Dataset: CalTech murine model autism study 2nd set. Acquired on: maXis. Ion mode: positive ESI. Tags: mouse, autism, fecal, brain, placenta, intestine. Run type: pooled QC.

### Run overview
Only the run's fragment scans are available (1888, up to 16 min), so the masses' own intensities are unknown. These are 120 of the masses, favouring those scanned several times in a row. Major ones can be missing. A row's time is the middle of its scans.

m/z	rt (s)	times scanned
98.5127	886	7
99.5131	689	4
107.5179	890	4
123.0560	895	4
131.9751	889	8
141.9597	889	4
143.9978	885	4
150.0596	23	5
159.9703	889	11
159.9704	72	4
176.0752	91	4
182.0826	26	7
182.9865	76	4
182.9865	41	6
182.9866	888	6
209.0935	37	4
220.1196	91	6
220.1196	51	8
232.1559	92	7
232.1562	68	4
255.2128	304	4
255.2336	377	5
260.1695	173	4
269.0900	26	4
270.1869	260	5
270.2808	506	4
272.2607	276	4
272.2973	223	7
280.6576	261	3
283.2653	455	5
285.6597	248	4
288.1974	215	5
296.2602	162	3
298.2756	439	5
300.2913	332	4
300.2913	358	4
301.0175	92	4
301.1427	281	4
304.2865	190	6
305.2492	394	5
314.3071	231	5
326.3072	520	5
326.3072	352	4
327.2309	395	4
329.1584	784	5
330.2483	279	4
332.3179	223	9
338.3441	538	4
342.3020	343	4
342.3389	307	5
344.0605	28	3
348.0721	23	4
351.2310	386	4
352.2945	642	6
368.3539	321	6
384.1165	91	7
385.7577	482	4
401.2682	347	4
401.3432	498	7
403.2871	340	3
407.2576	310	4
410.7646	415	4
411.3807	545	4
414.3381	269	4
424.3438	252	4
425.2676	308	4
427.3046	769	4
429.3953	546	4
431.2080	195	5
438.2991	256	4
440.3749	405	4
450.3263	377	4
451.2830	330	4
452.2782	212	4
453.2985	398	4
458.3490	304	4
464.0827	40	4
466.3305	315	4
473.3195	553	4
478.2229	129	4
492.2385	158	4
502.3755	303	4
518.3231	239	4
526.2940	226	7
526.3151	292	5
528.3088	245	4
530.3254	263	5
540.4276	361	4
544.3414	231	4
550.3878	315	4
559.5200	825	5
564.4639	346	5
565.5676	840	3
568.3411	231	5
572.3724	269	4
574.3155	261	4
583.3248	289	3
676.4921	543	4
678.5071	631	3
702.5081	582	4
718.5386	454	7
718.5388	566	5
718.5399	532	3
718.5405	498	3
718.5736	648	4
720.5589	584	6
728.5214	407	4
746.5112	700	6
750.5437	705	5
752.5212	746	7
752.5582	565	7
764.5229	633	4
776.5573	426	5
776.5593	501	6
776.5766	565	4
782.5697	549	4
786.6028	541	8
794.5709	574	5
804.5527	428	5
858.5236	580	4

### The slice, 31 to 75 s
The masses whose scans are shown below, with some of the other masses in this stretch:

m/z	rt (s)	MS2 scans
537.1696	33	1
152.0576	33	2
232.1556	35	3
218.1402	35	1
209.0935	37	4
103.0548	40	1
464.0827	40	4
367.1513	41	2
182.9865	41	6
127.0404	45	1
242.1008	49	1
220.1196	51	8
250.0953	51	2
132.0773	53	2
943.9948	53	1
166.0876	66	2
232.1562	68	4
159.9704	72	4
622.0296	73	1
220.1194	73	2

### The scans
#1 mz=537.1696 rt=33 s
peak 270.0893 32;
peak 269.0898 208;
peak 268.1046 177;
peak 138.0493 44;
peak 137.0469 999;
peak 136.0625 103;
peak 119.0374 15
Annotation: The ion is C20H25N8O10+. Likely class: Purine nucleosides.

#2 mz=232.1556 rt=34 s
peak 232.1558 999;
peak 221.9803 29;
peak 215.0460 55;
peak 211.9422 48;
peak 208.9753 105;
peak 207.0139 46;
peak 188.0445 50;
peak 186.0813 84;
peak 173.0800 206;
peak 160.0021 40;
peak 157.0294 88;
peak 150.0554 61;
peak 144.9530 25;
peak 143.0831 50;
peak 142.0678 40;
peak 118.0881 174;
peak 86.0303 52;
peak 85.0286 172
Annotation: Tentative composition C11H22NO4+.

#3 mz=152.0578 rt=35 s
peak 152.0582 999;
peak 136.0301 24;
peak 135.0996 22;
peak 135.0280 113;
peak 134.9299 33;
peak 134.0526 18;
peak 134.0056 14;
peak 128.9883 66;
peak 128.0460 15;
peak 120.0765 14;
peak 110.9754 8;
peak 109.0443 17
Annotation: The ion is C5H6N5O+. A better scan would help confirm this.

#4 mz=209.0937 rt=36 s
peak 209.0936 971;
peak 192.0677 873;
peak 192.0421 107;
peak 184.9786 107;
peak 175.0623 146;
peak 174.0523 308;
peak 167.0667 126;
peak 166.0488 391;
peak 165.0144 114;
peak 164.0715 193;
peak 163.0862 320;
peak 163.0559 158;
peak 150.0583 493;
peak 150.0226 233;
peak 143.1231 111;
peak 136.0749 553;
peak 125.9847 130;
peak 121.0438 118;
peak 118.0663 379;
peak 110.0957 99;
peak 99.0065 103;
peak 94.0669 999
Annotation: [M+H]+ of C10H12N2O3; best candidate, uncertain: Kynurenine, Nc1ccccc1C(=O)CC(N)C(=O)O.
Peak formulas, by exact mass: 94.0669 C6H8N+; 99.0065 C4H3O3+; 110.0957 C7H12N+; 118.0663 C8H8N+; 136.0749 C8H10NO+; 163.0862 C9H11N2O+; 164.0715 C9H10NO2+; 192.0677 C10H10NO3+; 209.0936 precursor
Candidates for C10H12N2O3 [M+H]+, with the chance of each: Kynurenine, Nc1ccccc1C(=O)CC(N)C(=O)O 0.58; something else 0.42

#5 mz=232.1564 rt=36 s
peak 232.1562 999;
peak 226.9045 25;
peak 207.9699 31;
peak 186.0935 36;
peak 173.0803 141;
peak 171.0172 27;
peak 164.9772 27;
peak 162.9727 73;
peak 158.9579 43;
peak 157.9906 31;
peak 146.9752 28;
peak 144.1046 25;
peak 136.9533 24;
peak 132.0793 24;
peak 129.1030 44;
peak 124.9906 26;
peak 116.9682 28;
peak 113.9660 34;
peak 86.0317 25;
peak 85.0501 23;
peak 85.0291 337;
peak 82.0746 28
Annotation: The ion is C11H22NO4+.
Peak formulas, by exact mass: 85.0291 C4H5O2+; 173.0803 C8H13O4+; 232.1562 precursor

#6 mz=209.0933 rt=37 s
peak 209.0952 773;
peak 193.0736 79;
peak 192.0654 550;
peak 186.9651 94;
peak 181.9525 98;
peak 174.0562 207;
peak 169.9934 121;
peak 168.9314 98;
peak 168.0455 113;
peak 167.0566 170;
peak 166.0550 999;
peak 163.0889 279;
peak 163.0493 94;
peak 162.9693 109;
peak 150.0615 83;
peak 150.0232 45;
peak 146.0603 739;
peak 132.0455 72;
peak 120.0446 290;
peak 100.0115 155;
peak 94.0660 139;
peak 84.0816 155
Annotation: Ion C10H13N2O3+, likely [M+H]+ of C10H12N2O3; structure open.
Peak formulas, by exact mass: 84.0816 C5H10N+; 94.0660 C6H8N+; 120.0446 C7H6NO+; 132.0455 C8H6NO+; 146.0603 C9H8NO+; 163.0889 C9H11N2O+; 174.0562 C10H8NO2+; 192.0654 C10H10NO3+; 209.0952 precursor

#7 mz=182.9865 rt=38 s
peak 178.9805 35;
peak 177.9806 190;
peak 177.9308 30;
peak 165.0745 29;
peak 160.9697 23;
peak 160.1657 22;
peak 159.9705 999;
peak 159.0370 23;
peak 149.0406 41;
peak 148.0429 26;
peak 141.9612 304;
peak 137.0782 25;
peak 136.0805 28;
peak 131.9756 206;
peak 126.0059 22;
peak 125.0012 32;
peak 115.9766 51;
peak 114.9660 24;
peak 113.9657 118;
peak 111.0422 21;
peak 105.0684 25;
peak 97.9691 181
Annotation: Likely inorganic or metal-containing ion.

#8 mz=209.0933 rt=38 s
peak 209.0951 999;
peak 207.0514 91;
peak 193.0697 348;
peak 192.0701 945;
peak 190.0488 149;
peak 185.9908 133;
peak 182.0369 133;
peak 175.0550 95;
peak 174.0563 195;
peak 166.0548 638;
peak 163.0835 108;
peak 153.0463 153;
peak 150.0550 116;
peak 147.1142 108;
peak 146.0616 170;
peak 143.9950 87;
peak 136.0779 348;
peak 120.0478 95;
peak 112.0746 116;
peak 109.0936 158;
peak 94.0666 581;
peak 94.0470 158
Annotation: The ion is C10H13N2O3+.

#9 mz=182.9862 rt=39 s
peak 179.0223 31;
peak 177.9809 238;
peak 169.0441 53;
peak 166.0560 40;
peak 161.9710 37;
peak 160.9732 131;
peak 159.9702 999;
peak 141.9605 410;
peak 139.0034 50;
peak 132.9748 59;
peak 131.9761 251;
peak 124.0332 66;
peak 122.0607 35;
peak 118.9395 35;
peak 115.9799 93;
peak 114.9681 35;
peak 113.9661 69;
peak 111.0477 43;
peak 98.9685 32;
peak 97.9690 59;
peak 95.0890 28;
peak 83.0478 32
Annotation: Likely inorganic or metal-containing ion.

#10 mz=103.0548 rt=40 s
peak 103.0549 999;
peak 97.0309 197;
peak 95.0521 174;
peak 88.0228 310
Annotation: Tentative composition C8H7+. A better scan would help confirm this.

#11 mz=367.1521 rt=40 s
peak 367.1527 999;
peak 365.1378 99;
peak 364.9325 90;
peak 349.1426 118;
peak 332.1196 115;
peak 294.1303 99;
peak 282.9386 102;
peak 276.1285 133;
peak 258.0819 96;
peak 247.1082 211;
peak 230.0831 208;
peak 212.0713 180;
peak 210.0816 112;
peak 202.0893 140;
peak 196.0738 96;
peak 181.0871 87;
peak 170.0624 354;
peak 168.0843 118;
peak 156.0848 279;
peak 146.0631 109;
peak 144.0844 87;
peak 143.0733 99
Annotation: Tentative composition C17H23N2O7+. The call may need more than this one scan.
Peak formulas, by exact mass: 170.0624 C11H8NO+; 181.0871 C10H13O3+; 202.0893 C12H12NO2+; 230.0831 C13H12NO3+; 247.1082 C13H15N2O3+; 349.1426 C17H21N2O6+; 367.1527 precursor

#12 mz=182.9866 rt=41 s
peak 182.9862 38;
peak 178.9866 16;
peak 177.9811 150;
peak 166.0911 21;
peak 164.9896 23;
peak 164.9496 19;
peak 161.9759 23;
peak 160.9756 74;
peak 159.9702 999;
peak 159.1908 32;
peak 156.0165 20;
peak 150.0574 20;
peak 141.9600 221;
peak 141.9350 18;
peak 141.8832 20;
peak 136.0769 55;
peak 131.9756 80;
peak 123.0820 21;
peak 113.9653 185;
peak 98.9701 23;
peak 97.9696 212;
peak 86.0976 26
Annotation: Likely inorganic or metal-containing ion.

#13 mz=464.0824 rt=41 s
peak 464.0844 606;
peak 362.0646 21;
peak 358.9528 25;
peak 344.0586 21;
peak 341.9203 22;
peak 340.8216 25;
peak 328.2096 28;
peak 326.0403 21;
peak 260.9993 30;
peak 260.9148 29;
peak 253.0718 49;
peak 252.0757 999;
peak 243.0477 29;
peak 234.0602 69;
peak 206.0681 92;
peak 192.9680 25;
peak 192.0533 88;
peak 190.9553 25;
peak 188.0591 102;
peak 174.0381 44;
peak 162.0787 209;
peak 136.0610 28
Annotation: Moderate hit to 2-[[9-[(2S,3S,4R,5R)-3,4-dihydroxy-5-(phosphonooxymethyl)oxolan-2-yl]purin-6-yl]amino]butanedioic acid, O=C(O)CC(Nc1ncnc2c1ncn2C1OC(COP(=O)(O)O)C(O)C1O)C(=O)O; C14H18N5O11P as [M+H]+. The formula is firmer than the structure. Class: Nucleosides, nucleotides, and analogues > Purine nucleotides.

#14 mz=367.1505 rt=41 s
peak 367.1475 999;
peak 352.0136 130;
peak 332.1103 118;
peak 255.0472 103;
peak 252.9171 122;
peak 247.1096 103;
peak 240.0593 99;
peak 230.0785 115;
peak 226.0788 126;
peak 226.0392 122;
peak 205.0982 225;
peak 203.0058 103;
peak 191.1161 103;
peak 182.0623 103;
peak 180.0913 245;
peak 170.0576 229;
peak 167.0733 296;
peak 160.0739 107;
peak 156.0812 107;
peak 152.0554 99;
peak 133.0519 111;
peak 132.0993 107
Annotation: Losses from the precursor: C6H10O5 to 205.0982, C6H8O6 to 191.1161.

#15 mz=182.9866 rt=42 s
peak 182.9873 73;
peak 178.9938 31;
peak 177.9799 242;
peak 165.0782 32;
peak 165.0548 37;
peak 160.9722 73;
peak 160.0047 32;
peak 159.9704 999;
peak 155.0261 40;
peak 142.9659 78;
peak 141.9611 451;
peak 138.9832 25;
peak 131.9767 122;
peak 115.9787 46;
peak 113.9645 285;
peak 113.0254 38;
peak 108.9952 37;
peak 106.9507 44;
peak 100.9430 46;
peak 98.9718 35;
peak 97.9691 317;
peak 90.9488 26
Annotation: Likely inorganic or metal-containing ion.

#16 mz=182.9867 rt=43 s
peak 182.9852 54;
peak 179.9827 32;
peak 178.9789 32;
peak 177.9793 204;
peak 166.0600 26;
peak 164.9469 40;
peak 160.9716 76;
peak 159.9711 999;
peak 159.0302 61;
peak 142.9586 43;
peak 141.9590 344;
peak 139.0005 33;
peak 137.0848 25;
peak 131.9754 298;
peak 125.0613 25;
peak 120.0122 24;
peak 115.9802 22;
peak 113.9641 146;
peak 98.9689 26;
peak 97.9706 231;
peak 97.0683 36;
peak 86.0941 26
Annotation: Likely inorganic or metal-containing ion.

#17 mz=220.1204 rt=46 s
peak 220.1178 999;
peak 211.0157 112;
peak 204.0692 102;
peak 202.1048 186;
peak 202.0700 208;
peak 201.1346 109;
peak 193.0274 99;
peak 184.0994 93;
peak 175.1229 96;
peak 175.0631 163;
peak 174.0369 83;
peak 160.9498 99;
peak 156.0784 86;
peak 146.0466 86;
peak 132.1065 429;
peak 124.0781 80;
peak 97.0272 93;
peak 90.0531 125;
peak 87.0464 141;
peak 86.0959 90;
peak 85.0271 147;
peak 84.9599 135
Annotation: Tentative composition C9H18NO5+. A better scan would help confirm this.

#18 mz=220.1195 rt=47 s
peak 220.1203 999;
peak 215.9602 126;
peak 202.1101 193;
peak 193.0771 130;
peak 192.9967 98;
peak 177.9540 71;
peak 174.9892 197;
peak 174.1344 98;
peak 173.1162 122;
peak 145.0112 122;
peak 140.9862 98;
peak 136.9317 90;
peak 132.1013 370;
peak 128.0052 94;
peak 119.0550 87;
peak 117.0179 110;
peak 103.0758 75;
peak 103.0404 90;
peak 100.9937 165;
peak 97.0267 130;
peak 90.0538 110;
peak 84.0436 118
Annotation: Tentative composition C9H18NO5+.

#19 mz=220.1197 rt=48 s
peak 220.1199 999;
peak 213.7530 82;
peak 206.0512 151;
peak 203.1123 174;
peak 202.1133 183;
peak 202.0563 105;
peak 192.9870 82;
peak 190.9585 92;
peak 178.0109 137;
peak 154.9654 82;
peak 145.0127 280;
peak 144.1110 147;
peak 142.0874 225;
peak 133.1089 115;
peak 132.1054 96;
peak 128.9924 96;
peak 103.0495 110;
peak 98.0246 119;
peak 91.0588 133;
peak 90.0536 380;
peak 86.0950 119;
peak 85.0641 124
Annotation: Tentative composition C9H18NO5+.

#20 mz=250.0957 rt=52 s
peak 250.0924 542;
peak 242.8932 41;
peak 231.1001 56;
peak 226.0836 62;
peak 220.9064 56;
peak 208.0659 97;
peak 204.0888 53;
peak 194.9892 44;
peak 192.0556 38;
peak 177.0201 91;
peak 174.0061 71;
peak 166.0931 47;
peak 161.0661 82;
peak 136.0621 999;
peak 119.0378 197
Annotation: Tentative composition C10H12N5O3+. A better scan would help confirm this.
Peak formulas, by exact mass: 136.0621 C5H6N5+; 161.0661 C4H9N4O3+; 204.0888 C9H10N5O+; 250.0924 precursor

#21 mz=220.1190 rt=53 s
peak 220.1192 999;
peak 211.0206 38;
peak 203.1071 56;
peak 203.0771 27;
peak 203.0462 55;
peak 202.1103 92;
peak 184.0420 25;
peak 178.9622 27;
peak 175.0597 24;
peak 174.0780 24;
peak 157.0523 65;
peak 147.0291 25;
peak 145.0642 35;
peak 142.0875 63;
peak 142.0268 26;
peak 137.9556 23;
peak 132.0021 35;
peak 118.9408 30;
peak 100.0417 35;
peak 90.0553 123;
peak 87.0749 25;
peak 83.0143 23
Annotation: [M+H]+ of C9H17NO5; best candidate, uncertain: pantothenic acid, CC(C)(CO)C(O)C(=O)NCCC(=O)O.

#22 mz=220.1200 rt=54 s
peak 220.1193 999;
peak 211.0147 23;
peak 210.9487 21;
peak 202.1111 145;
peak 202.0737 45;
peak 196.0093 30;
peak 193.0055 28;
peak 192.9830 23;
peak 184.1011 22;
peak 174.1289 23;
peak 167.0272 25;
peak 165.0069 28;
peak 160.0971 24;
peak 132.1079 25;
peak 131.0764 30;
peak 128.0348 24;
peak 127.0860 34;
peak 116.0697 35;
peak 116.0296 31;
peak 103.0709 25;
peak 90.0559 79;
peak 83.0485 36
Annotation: Tentative composition C9H18NO5+.

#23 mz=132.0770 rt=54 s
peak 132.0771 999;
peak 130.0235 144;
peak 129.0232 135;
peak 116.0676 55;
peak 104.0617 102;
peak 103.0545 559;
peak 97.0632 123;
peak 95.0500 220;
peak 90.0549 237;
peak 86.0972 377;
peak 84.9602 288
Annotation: The ion is C4H10N3O2+. A better scan would help confirm this.

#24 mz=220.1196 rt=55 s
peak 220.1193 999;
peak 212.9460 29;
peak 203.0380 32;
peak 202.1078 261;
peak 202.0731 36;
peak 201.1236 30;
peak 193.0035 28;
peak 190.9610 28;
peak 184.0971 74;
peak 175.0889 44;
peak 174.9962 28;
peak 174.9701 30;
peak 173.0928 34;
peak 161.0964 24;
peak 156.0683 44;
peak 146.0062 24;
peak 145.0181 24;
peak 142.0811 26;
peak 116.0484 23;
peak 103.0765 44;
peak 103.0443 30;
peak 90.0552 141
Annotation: Ion C9H18NO5+, likely [M+H]+ of C9H17NO5; structure open.
Peak formulas, by exact mass: 90.0552 C3H8NO2+; 103.0765 C5H11O2+; 116.0484 C8H6N+; 184.0971 C9H14NO3+; 202.1078 C9H16NO4+; 220.1193 precursor
Candidates for C9H17NO5 [M+H]+, with the chance of each: pantothenic acid, CC(C)(CO)C(O)C(=O)NCCC(=O)O 0.35; 2-[(2,4-dihydroxy-3-methylpentanoyl)amino]propanoic acid, CC(NC(=O)C(O)C(C)C(C)O)C(=O)O 0.04; 2-[(2,4-dihydroxy-3,3-dimethylbutanoyl)amino]propanoic acid, CC(NC(=O)C(O)C(C)(C)CO)C(=O)O 0.04; something else 0.57

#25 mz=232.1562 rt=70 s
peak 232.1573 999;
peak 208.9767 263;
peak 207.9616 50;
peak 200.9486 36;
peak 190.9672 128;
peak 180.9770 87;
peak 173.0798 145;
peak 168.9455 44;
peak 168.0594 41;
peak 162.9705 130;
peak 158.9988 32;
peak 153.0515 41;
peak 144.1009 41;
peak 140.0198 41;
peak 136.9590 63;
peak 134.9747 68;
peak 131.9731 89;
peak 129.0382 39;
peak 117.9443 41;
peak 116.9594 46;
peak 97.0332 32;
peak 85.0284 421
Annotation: [M+H]+ of CAR 4:0, C11H21NO4 (rule-based lipid annotation).
Peak formulas, by exact mass: 85.0284 C4H5O2+; 144.1009 C7H14NO2+; 173.0798 C8H13O4+; 232.1573 precursor

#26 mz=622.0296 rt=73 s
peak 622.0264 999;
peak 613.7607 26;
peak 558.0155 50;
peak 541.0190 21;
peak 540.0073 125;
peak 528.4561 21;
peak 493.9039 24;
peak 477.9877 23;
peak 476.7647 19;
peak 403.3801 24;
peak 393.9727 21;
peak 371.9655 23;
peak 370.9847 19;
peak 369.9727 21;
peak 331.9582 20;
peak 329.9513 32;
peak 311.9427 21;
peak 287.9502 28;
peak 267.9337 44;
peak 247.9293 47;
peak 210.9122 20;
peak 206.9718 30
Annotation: Losses from the precursor: CH2O2 + H2O to 558.0155.

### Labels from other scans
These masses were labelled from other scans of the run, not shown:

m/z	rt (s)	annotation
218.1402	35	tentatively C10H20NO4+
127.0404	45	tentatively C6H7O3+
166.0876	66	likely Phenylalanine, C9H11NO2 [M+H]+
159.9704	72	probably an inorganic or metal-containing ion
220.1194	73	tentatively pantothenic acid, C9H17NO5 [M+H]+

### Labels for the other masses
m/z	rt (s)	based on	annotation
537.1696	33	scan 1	C20H25N8O10+
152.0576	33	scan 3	probably C5H6N5O+
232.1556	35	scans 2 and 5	tentatively C11H22NO4+
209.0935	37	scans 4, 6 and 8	tentatively Kynurenine, C10H12N2O3 [M+H]+
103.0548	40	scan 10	tentatively C8H7+
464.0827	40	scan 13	tentatively 2-[[9-[(2S,3S,4R,5R)-3,4-dihydroxy-5-(phosphonooxymethyl)oxolan-2-yl]purin-6-yl]amino]butanedioic acid or an isomer, C14H18N5O11P [M+H]+
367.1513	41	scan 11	tentatively C17H23N2O7+
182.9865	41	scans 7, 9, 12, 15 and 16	probably an inorganic or metal-containing ion
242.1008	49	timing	probably [M+Na]+ of the molecule that gives 220.1196 (tentatively pantothenic acid)
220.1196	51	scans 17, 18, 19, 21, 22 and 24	tentatively pantothenic acid, C9H17NO5 [M+H]+
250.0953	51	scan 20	tentatively C10H12N5O3+
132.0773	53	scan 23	probably C4H10N3O2+
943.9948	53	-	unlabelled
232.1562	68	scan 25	CAR 4:0, C11H21NO4 [M+H]+
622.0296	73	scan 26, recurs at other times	unlabelled (perhaps background, or a peak's tail)

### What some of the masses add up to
- At 51 s, 2 masses probably come from one molecule, tentatively pantothenic acid (C9H17NO5): 220.1196 [M+H]+ and 242.1008 [M+Na]+.